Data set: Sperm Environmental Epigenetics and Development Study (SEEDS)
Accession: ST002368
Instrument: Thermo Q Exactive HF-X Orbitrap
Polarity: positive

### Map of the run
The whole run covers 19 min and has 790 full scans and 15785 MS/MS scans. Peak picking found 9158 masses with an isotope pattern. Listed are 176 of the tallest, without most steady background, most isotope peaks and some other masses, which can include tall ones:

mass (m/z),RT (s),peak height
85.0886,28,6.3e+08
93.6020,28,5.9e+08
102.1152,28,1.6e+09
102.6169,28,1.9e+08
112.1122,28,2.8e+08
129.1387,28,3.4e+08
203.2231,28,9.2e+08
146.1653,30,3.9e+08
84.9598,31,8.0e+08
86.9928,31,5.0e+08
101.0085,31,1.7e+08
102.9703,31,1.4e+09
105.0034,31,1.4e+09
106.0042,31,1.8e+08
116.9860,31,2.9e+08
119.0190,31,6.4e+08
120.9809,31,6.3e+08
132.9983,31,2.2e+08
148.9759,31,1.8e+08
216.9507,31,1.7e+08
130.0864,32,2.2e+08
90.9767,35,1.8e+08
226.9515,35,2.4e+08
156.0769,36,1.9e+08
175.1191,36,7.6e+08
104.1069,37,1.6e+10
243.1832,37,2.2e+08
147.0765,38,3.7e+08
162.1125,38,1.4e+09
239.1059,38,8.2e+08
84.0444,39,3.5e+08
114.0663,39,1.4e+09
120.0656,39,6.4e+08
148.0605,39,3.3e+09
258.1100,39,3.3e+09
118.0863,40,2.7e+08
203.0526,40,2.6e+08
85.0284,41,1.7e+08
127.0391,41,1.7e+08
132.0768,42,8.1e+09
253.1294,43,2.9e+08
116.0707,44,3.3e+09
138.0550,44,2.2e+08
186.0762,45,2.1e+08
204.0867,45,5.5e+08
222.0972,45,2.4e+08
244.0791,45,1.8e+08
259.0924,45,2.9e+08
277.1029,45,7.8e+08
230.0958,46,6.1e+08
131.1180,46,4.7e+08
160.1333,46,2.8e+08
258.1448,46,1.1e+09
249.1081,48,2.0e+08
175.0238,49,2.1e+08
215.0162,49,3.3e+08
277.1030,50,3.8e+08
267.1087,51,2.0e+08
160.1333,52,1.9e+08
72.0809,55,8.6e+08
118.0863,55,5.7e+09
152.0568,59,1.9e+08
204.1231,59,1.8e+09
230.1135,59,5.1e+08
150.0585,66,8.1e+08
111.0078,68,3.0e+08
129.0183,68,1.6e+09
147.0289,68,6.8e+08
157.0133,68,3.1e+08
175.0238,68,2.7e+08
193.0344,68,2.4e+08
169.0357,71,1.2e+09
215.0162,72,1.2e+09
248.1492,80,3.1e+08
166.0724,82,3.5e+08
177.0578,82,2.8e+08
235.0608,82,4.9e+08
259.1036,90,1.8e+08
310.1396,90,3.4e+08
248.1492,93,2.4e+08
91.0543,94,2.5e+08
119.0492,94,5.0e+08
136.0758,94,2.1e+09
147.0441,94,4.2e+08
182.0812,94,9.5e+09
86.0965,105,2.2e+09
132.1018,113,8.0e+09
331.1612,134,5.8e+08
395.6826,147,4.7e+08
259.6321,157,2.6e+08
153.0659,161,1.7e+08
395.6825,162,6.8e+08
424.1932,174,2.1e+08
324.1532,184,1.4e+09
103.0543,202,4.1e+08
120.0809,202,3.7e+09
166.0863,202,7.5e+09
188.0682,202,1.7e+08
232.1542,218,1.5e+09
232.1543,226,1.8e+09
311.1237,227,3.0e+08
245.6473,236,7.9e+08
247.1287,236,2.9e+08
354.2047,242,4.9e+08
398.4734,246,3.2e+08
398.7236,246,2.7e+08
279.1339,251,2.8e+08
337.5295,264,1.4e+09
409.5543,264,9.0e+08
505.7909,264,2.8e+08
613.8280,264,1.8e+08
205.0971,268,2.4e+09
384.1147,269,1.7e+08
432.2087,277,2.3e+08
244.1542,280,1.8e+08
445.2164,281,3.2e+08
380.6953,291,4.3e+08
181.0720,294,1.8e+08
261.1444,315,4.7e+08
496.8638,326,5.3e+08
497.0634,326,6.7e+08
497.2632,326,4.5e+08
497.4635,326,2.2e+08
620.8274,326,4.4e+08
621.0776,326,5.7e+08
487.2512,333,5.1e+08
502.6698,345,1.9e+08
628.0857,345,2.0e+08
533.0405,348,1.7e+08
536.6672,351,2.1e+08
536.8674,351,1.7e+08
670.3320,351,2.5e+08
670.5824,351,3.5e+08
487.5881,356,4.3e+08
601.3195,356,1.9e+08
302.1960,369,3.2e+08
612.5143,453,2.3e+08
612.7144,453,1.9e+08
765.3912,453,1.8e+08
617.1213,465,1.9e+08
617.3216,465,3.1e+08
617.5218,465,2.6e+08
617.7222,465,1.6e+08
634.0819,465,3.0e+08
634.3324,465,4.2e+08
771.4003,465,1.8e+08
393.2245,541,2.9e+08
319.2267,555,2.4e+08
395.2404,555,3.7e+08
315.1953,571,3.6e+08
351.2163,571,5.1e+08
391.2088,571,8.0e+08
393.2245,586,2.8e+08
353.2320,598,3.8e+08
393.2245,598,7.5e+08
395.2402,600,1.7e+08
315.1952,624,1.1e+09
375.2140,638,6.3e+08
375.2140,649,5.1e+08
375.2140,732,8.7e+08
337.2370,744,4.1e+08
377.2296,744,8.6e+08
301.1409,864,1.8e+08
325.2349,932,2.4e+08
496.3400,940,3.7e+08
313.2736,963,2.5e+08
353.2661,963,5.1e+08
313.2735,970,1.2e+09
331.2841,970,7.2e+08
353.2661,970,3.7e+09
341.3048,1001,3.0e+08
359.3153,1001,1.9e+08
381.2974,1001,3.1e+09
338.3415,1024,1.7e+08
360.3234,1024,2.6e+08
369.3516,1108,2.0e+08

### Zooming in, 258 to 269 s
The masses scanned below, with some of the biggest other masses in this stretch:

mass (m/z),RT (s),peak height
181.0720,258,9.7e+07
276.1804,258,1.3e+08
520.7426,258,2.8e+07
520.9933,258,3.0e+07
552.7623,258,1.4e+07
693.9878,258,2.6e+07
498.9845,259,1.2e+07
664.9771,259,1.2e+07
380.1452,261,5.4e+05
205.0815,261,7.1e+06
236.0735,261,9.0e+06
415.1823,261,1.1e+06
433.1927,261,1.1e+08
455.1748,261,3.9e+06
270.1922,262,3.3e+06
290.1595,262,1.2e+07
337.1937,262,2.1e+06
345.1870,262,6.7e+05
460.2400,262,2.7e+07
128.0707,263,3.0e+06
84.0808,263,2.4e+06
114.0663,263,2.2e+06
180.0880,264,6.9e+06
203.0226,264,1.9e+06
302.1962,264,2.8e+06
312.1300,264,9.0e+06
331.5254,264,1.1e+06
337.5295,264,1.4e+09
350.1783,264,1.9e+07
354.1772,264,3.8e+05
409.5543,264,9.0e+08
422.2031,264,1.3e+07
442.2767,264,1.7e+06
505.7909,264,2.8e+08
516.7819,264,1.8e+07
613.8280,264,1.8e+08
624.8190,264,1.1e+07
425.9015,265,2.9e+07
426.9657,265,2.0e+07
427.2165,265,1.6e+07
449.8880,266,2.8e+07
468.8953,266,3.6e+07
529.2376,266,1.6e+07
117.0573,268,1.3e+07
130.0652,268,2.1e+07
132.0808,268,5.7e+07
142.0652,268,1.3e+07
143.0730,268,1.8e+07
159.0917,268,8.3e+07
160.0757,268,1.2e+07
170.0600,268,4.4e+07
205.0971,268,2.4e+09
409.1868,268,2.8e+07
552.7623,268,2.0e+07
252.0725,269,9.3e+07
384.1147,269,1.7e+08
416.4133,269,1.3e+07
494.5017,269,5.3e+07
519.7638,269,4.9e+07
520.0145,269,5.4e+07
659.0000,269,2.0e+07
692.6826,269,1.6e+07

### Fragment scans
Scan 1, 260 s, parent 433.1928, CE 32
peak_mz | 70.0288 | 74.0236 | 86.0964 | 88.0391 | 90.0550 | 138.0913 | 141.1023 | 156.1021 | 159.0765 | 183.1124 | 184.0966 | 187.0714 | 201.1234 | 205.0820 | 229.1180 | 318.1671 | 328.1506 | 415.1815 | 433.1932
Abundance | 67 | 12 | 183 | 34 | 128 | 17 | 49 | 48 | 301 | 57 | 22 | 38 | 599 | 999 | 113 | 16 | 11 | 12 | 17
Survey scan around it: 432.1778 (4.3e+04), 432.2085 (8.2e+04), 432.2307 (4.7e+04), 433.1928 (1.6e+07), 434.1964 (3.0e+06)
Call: C17H29N4O9+; most likely C17H28N4O9 as [M+H]+. No structure assigned. Estimated probability 1.00. Class: Polypeptides.
Fragment ions:
433.1932: precursor
229.1180: C10H17N2O4+
205.0820: C7H13N2O5+
201.1234: C9H17N2O3+
183.1124: C9H15N2O2+
159.0765: C6H11N2O3+
156.1021: C8H14NO2+
141.1023: C7H13N2O+
90.0550: C3H8NO2+
86.0964: C5H12N+
70.0288: C3H4NO+

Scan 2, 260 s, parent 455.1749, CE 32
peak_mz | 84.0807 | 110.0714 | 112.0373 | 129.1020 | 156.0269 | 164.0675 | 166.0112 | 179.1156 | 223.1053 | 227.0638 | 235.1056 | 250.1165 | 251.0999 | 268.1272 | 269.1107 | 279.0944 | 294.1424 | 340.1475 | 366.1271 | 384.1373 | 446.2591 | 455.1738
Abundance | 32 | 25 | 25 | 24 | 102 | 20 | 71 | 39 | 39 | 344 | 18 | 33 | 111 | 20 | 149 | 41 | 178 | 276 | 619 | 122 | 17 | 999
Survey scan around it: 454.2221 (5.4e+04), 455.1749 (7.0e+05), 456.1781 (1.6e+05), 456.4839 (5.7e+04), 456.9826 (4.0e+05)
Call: Elutes with scan 1, and the two masses fit one molecule, C17H28N4O9, as [M+H]+ there and [M+Na]+ here. The ion is then C17H28N4NaO9+.
Chance of each structure for C17H28N4O9 [M+Na]+:
0.10 CC(C)CC(NC(=O)C(N)CC(=O)O)C(=O)NC(CC(=O)O)C(=O)NC(C)C(=O)O (in silico)
0.90 not listed
Fragment ions:
455.1738: precursor
384.1373: C14H23N3NaO8+
366.1271: C14H21N3NaO7+
340.1475: C13H23N3NaO6+
294.1424: C12H21N3NaO4+
269.1107: C10H18N2NaO5+
251.0999: C10H16N2NaO4+
250.1165: C10H17N3NaO3+
227.0638: C7H12N2NaO5+
223.1053: C9H16N2NaO3+
179.1156: C8H16N2NaO+
166.0112: C5H5NNaO4+
156.0269: C4H7NNaO4+
110.0714: C5H8N3+
84.0807: C5H10N+

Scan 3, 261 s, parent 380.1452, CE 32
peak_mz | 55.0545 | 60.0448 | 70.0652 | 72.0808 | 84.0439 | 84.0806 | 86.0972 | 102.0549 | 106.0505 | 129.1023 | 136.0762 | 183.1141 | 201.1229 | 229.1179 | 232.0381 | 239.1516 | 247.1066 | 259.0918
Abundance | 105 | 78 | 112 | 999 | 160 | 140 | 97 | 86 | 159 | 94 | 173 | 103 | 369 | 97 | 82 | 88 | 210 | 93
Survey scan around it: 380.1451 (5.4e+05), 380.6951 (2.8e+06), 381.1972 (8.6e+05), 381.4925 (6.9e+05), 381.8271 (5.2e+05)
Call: Ion formula probably C17H22N3O7+. This ion alone may not settle the call. Estimated probability 0.84. The spectrum may be mixed.
Fragment ions:
259.0918: C10H15N2O6+
229.1179: C10H17N2O4+
201.1229: C9H17N2O3+
136.0762: C8H10NO+
129.1023: C6H13N2O+
106.0505: C3H8NO3+
102.0549: C4H8NO2+
86.0972: C5H12N+
84.0806: C5H10N+
84.0439: C4H6NO+
72.0808: C4H10N+
70.0652: C4H8N+
60.0448: C2H6NO+
55.0545: C4H7+

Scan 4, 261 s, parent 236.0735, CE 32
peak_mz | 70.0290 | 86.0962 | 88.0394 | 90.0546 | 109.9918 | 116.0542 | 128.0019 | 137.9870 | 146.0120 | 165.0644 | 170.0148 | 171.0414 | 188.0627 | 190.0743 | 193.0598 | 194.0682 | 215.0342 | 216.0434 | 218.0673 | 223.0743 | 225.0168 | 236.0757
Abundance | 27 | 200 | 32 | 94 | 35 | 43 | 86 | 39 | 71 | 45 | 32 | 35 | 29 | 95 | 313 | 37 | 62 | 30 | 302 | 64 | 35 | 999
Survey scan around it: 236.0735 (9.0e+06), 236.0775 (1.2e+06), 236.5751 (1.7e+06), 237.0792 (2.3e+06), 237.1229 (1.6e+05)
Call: Small ions: 90.0546 C3H8NO2+, 70.0290 C3H4NO+. No confident formula. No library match.

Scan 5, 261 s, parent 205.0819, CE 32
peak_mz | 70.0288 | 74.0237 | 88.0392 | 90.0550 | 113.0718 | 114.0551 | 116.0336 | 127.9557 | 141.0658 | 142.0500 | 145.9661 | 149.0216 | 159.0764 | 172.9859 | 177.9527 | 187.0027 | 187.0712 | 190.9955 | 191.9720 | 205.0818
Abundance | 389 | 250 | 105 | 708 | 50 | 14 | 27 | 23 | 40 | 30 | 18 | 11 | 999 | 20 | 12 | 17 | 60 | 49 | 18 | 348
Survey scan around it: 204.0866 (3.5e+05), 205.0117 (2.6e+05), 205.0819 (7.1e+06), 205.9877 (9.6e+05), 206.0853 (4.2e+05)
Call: Comes out with scan 1, whose fragments include this mass, so it may be a piece broken off in the ion source. From this scan alone: Composition C7H13N2O5+; not identified further. Estimated probability 1.00.
Fragment ions:
205.0818: precursor
187.0712: C7H11N2O4+
159.0764: C6H11N2O3+
113.0718: C5H9N2O+
90.0550: C3H8NO2+
88.0392: C3H6NO2+
74.0237: C2H4NO2+
70.0288: C3H4NO+

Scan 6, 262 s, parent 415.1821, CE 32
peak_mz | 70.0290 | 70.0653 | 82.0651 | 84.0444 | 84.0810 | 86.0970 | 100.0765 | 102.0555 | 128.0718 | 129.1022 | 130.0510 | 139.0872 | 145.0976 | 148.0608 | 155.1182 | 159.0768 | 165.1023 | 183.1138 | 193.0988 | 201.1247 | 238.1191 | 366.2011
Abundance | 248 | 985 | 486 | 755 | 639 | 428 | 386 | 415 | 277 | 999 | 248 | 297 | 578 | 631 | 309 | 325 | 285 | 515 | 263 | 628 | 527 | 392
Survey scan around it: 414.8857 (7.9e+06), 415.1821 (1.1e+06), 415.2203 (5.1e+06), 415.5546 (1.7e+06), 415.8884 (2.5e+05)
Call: Composition C17H27N4O8+; not identified further. This ion alone may not settle the call. Estimated probability 0.94.
Fragment ions:
238.1191: C11H16N3O3+
183.1138: C9H15N2O2+
165.1023: C9H13N2O+
159.0768: C6H11N2O3+
155.1182: C8H15N2O+
148.0608: C5H10NO4+
145.0976: C6H13N2O2+
139.0872: C7H11N2O+
129.1022: C6H13N2O+
102.0555: C4H8NO2+
100.0765: C5H10NO+
86.0970: C5H12N+
84.0810: C5H10N+
84.0444: C4H6NO+
82.0651: C5H8N+
70.0653: C4H8N+
70.0290: C3H4NO+

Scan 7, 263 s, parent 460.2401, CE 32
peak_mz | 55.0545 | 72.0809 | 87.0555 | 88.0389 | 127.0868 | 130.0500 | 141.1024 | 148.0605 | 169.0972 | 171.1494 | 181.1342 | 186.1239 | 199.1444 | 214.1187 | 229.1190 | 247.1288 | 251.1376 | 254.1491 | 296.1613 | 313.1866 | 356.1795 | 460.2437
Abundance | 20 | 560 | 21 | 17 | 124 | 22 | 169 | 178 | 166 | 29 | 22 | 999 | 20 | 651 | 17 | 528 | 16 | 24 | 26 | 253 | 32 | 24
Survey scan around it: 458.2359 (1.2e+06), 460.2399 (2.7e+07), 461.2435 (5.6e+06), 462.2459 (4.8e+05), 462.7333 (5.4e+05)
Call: C19H34N5O8+; most likely C19H33N5O8 as [M+H]+. No structure assigned. Estimated probability 1.00. Class: Polypeptides.
Chance of each structure for C19H33N5O8 [M+H]+:
0.19 CC(C)C(NC(=O)C(N)CC(N)=O)C(=O)NC(C(=O)NC(CCC(=O)O)C(=O)O)C(C)C (in silico)
0.81 not listed
Fragment ions:
460.2437: precursor
247.1288: C10H19N2O5+
214.1187: C9H16N3O3+
186.1239: C8H16N3O2+
169.0972: C8H13N2O2+
148.0605: C5H10NO4+
141.1024: C7H13N2O+
127.0868: C6H11N2O+
72.0809: C4H10N+

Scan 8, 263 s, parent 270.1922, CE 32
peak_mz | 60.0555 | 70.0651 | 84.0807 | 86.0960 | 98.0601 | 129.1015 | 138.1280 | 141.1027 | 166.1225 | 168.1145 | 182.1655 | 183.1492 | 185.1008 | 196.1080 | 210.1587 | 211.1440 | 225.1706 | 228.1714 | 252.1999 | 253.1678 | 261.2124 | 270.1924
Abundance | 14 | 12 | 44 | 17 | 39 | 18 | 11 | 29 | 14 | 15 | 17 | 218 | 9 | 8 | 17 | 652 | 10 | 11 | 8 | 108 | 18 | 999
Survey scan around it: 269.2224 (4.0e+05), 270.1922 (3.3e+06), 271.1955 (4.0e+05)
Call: C12H24N5O2+; most likely C12H23N5O2 as [M+H]+. No structure assigned. Estimated probability 0.97. Class: Carboxylic acids and derivatives.
Chance of each structure for C12H23N5O2 [M+H]+:
0.44 cyclo(L-Leu-Arg), CC(C)CC1NC(=O)C(CCCNC(=N)N)NC1=O
0.07 CCC(C)C1NC(=O)C(CCCNC(=N)N)NC1=O (in silico)
0.49 not listed
Fragment ions:
270.1924: precursor
211.1440: C11H19N2O2+
183.1492: C10H19N2O+
141.1027: C7H13N2O+
98.0601: C5H8NO+
84.0807: C5H10N+

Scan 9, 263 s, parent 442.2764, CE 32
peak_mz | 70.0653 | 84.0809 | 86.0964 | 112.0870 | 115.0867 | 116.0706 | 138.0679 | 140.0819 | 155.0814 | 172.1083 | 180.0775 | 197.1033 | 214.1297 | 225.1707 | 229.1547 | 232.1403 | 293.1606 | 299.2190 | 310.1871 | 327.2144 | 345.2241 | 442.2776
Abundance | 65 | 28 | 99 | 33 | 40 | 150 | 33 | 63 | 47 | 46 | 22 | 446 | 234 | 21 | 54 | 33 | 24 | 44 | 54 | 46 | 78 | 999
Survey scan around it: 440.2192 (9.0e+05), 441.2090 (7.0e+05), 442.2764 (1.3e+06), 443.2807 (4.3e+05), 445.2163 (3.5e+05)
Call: C19H36N7O5+; most likely C19H35N7O5 as [M+H]+. No structure assigned. Estimated probability 0.93.
Fragment ions:
442.2776: precursor
345.2241: C14H29N6O4+
327.2144: C14H27N6O3+
310.1871: C14H24N5O3+
299.2190: C13H27N6O2+
293.1606: C14H21N4O3+
232.1403: C8H18N5O3+
229.1547: C11H21N2O3+
225.1707: C11H21N4O+
214.1297: C8H16N5O2+
197.1033: C8H13N4O2+
180.0775: C8H10N3O2+
172.1083: C7H14N3O2+
155.0814: C7H11N2O2+
140.0819: C6H10N3O+
116.0706: C5H10NO2+
115.0867: C5H11N2O+
112.0870: C5H10N3+
86.0964: C5H12N+
84.0809: C5H10N+
70.0653: C4H8N+

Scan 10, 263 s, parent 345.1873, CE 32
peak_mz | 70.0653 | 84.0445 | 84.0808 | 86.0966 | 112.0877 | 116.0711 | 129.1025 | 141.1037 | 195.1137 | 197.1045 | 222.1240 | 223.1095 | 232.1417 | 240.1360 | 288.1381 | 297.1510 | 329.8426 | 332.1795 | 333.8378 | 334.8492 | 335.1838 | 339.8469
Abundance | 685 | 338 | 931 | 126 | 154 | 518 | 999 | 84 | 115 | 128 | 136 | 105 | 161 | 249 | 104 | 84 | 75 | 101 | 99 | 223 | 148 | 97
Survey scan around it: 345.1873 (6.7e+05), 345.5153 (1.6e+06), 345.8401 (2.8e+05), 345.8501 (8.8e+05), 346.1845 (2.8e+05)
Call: Small ions: 129.1025 C6H13N2O+, 116.0711 C5H10NO2+, 86.0966 C5H12N+, 84.0808 C5H10N+, 84.0445 C4H6NO+, 70.0653 C4H8N+. No confident formula. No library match. The spectrum may be mixed.

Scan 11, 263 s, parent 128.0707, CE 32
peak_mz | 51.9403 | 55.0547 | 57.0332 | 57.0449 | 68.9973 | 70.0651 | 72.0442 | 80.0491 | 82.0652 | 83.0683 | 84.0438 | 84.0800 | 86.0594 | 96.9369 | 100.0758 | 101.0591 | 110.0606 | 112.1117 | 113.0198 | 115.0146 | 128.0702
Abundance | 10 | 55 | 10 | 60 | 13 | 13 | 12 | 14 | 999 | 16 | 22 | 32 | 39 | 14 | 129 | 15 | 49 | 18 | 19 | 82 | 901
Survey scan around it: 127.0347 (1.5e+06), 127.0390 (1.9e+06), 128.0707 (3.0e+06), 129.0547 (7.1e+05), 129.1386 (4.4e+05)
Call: Composition C6H10NO2+; not identified further. Estimated probability 0.99. Class: Carboxylic acids and derivatives.
Chance of each structure:
0.12 2,3,4,5-tetrahydropyridine-2-carboxylic acid, O=C(O)C1CCCC=N1 as [M+H]+
0.06 O=C(O)C1CCC(O)CN1 as [M+H-H2O]+
0.04 Allysine, NC(CCCC=O)C(=O)O as [M+H-H2O]+
0.78 not listed
Fragment ions:
128.0702: precursor
110.0606: C6H8NO+
100.0758: C5H10NO+
82.0652: C5H8N+
55.0547: C4H7+

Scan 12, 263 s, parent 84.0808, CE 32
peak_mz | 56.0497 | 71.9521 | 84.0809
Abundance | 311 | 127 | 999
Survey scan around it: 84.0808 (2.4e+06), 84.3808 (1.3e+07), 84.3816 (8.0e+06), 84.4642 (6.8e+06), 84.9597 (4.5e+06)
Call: Composition C5H10N+; not identified further. A better scan would help confirm this. Estimated probability 0.97. The spectrum may be mixed.
Chance of each structure for C5H11NO [M+H-H2O]+:
0.08 N-Butylformamide, CCCCNC=O
0.04 Pentanamide, CCCCC(N)=O
0.03 N-Isobutylformamide, CC(C)CNC=O
0.03 Diethylformamide, CCN(C=O)CC
0.82 not listed
Fragment ions:
84.0809: precursor
56.0497: C3H6N+

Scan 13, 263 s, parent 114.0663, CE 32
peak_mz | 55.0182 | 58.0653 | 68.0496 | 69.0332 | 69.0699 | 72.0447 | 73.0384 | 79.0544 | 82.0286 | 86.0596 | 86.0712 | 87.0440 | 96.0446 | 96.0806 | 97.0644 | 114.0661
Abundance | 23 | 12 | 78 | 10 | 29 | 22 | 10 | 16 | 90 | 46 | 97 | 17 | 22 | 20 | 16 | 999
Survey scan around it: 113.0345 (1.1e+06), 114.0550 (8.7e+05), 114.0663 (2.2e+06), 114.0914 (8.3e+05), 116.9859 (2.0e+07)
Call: Likely Creatinine, CN1CC(=O)NC1=N or a close isomer (C4H7N3O, [M+H]+).

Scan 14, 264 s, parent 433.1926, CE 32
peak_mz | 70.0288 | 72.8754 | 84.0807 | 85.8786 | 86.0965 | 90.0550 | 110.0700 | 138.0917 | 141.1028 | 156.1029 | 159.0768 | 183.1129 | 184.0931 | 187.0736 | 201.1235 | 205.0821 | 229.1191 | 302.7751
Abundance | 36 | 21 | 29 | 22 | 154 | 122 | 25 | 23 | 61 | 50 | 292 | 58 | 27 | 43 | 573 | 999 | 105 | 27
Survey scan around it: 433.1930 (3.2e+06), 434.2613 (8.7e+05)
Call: C17H29N4O9+; most likely C17H28N4O9 as [M+H]+. No structure assigned. Estimated probability 1.00. Class: Polypeptides.
Fragment ions:
229.1191: C10H17N2O4+
205.0821: C7H13N2O5+
201.1235: C9H17N2O3+
183.1129: C9H15N2O2+
159.0768: C6H11N2O3+
156.1029: C8H14NO2+
141.1028: C7H13N2O+
90.0550: C3H8NO2+
86.0965: C5H12N+

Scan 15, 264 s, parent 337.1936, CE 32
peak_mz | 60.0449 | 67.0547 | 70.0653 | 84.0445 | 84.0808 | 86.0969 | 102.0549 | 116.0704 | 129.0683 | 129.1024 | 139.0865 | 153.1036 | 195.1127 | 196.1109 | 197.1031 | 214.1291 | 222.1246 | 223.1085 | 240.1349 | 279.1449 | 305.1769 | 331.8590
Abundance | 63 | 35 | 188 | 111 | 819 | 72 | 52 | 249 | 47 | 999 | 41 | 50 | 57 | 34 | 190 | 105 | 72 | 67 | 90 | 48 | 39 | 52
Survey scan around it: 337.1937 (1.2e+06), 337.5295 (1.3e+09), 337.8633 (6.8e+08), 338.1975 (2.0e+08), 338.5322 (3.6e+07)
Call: Small ions: 129.1024 C6H13N2O+, 116.0704 C5H10NO2+, 102.0549 C4H8NO2+, 86.0969 C5H12N+, 84.0808 C5H10N+, 84.0445 C4H6NO+, 70.0653 C4H8N+, 60.0449 C2H6NO+. No confident formula. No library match. The spectrum may be mixed.

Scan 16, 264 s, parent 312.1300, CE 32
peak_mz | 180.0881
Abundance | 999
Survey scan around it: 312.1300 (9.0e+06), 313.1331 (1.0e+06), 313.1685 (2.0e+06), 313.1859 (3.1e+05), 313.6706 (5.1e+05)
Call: C12H18N5O5+; most likely C12H17N5O5 as [M+H]+. No structure assigned. A better scan would help confirm this. Estimated probability 0.77.
Chance of each structure for C12H17N5O5 [M+H]+:
0.19 N2,N2-Dimethylguanosine, CN(C)c1nc2c(ncn2C2OC(CO)C(O)C2O)c(=O)[nH]1
0.03 CCNc1nc2c(=O)[nH]cnc2n1C1OC(CO)C(O)C1O
0.78 not listed
Fragment ions:
180.0881: C7H10N5O+

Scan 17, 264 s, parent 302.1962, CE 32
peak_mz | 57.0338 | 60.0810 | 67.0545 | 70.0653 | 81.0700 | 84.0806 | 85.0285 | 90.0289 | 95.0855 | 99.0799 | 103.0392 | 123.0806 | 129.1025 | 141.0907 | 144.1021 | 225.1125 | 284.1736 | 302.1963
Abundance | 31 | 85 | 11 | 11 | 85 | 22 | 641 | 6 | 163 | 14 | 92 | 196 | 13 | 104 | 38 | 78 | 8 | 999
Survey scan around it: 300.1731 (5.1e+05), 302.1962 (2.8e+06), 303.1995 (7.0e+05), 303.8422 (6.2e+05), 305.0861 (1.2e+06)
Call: acylcarnitine; CAR 8:1;O; C15H27NO5; [M+H]+.
Fragment ions:
302.1963: precursor
225.1125: C12H17O4+
144.1021: C7H14NO2+
141.0907: C8H13O2+
123.0806: C8H11O+
103.0392: C4H7O3+
95.0855: C7H11+
85.0285: C4H5O2+
81.0700: C6H9+
60.0810: C3H10N+
57.0338: C3H5O+

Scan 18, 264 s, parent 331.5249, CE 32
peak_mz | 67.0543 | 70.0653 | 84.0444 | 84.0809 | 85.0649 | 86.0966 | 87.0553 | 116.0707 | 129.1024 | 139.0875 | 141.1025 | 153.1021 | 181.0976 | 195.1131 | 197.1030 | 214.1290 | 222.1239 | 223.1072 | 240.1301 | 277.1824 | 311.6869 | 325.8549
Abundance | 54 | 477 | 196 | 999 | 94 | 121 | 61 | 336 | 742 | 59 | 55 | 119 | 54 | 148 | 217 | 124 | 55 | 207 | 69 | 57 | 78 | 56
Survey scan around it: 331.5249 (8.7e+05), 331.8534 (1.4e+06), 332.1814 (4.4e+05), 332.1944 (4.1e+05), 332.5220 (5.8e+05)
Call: Small ions: 129.1024 C6H13N2O+, 116.0707 C5H10NO2+, 87.0553 C3H7N2O+, 86.0966 C5H12N+, 85.0649 C5H9O+, 84.0809 C5H10N+, 84.0444 C4H6NO+, 70.0653 C4H8N+, 67.0543 C5H7+. No confident formula. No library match. The spectrum may be mixed.

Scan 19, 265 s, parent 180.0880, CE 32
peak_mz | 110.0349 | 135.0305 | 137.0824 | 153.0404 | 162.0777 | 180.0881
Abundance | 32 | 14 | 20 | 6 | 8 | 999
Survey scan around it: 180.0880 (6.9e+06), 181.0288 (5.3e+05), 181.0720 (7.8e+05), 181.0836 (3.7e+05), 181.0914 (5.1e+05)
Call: Elutes with scan 16, whose fragments include this mass, so it may be a piece formed before the scan. From this scan alone: Tentatively CN(C)c1nc2nc[nH]c2c(=O)[nH]1 (C7H9N5O, [M+H]+). Estimated probability 0.63.
Chance of each structure for C7H9N5O [M+H]+:
0.63 CN(C)c1nc2nc[nH]c2c(=O)[nH]1
0.04 6-(dimethylamino)-3,7-dihydropurin-2-one, CN(C)c1nc(=O)[nH]c2nc[nH]c12
0.33 not listed
Fragment ions:
180.0881: precursor
162.0777: C7H8N5+
137.0824: C6H9N4+
135.0305: C5H3N4O+
110.0349: C4H4N3O+

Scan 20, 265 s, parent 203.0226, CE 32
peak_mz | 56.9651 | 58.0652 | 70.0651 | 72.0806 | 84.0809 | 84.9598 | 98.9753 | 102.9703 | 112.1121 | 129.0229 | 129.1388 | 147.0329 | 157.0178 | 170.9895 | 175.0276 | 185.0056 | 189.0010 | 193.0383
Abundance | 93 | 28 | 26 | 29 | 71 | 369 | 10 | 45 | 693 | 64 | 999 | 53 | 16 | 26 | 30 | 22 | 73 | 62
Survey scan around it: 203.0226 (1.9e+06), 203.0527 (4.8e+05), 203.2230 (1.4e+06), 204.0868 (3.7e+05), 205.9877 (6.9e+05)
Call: Reads as calcium adduct ion (CaC6H11O5+). A better scan would help confirm this. Estimated probability 0.86.

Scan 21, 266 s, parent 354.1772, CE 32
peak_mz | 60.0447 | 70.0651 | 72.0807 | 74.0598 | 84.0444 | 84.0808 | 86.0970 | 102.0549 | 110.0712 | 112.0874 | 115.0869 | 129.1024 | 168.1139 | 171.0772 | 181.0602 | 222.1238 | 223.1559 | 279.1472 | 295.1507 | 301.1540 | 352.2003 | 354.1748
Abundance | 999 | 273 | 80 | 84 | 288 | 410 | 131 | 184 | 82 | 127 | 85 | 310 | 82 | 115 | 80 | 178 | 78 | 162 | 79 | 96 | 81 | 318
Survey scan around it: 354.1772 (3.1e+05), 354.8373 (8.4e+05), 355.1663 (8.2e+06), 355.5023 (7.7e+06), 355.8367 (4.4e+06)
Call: Ion formula probably C15H24N5O5+. Estimated probability 0.53. The spectrum may be mixed.
Fragment ions:
354.1748: precursor
223.1559: C11H19N4O+
222.1238: C11H16N3O2+
181.0602: C8H9N2O3+
171.0772: C7H11N2O3+
168.1139: C8H14N3O+
129.1024: C6H13N2O+
115.0869: C5H11N2O+
112.0874: C5H10N3+
110.0712: C5H8N3+
102.0549: C4H8NO2+
86.0970: C5H12N+
84.0808: C5H10N+
84.0444: C4H6NO+
74.0598: C3H8NO+
72.0807: C4H10N+
70.0651: C4H8N+
60.0447: C2H6NO+

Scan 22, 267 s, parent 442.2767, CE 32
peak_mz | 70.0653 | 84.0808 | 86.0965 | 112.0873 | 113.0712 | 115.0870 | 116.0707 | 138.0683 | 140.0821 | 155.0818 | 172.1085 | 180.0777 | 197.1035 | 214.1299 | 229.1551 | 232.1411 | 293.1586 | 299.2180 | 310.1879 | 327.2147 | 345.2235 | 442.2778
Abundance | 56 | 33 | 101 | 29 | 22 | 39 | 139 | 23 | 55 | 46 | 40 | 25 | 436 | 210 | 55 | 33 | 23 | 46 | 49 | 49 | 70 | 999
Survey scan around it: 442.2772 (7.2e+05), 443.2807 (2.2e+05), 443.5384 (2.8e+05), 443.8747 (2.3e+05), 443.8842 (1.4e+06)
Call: C19H36N7O5+; most likely C19H35N7O5 as [M+H]+. No structure assigned. Estimated probability 0.93.
Fragment ions:
442.2778: precursor
345.2235: C14H29N6O4+
327.2147: C14H27N6O3+
310.1879: C14H24N5O3+
232.1411: C8H18N5O3+
229.1551: C11H21N2O3+
214.1299: C8H16N5O2+
197.1035: C8H13N4O2+
180.0777: C8H10N3O2+
172.1085: C7H14N3O2+
155.0818: C7H11N2O2+
140.0821: C6H10N3O+
116.0707: C5H10NO2+
115.0870: C5H11N2O+
113.0712: C5H9N2O+
112.0873: C5H10N3+
86.0965: C5H12N+
84.0808: C5H10N+
70.0653: C4H8N+

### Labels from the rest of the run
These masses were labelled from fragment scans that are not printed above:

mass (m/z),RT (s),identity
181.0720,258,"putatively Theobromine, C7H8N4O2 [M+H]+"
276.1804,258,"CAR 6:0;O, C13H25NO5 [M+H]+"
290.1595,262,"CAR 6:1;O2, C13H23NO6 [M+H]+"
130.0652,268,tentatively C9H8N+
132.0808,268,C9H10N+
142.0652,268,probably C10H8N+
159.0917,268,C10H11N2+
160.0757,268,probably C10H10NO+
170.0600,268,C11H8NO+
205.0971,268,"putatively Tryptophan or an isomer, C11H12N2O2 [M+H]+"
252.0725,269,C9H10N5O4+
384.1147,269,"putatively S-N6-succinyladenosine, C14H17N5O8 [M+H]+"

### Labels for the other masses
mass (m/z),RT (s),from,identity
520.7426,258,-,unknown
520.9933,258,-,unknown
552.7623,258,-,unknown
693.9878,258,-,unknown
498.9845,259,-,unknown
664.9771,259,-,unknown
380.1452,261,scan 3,tentatively C17H22N3O7+ (the spectrum may be mixed)
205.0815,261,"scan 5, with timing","C7H13N2O5+, probably an in-source fragment of the molecule that gives 433.1927 (C17H28N4O9)"
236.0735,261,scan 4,unknown
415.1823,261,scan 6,probably C17H27N4O8+
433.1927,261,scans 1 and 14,probably C17H28N4O9 [M+H]+
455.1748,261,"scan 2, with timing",probably [M+Na]+ of the molecule that gives 433.1927 (C17H28N4O9)
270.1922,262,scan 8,probably C12H23N5O2 [M+H]+
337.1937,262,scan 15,unknown
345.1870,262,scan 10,unknown
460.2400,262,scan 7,probably C19H33N5O8 [M+H]+
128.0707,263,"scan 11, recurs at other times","C6H10NO2+ (perhaps background, or a peak's tail)"
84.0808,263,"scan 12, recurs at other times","probably C5H10N+ (the spectrum may be mixed) (perhaps background, or a peak's tail)"
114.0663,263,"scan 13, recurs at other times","likely Creatinine or an isomer, C4H7N3O [M+H]+ (perhaps background, or a peak's tail)"
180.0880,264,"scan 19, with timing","tentatively CN(C)c1nc2nc[nH]c2c(=O)[nH]1, C7H9N5O [M+H]+, though it may just be an in-source fragment of the molecule that gives 312.1300 (C12H17N5O5)"
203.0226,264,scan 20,probably a calcium adduct ion
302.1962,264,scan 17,"CAR 8:1;O, C15H27NO5 [M+H]+"
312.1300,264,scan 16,probably C12H17N5O5 [M+H]+
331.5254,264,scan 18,unknown
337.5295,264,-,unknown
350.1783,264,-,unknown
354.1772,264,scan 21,tentatively C15H24N5O5+ (the spectrum may be mixed)
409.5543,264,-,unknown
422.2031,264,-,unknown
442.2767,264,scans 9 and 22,probably C19H35N7O5 [M+H]+
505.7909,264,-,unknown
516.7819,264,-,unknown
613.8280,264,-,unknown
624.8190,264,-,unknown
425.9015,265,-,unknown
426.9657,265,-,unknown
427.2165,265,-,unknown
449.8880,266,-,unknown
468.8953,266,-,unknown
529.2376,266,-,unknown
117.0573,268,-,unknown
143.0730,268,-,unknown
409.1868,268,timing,probably [2M+H]+ of the molecule that gives 205.0971 (putatively Tryptophan or an isomer)
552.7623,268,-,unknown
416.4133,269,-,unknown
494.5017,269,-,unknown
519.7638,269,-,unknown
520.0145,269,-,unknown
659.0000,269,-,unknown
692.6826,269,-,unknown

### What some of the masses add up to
- At 261 s, 3 masses probably come from one molecule, C17H28N4O9: 433.1927 [M+H]+, 455.1748 [M+Na]+ and 205.0815 fragment.
- At 268 s, 2 masses probably come from one molecule, putatively Tryptophan or an isomer (C11H12N2O2): 205.0971 [M+H]+ and 409.1868 [2M+H]+.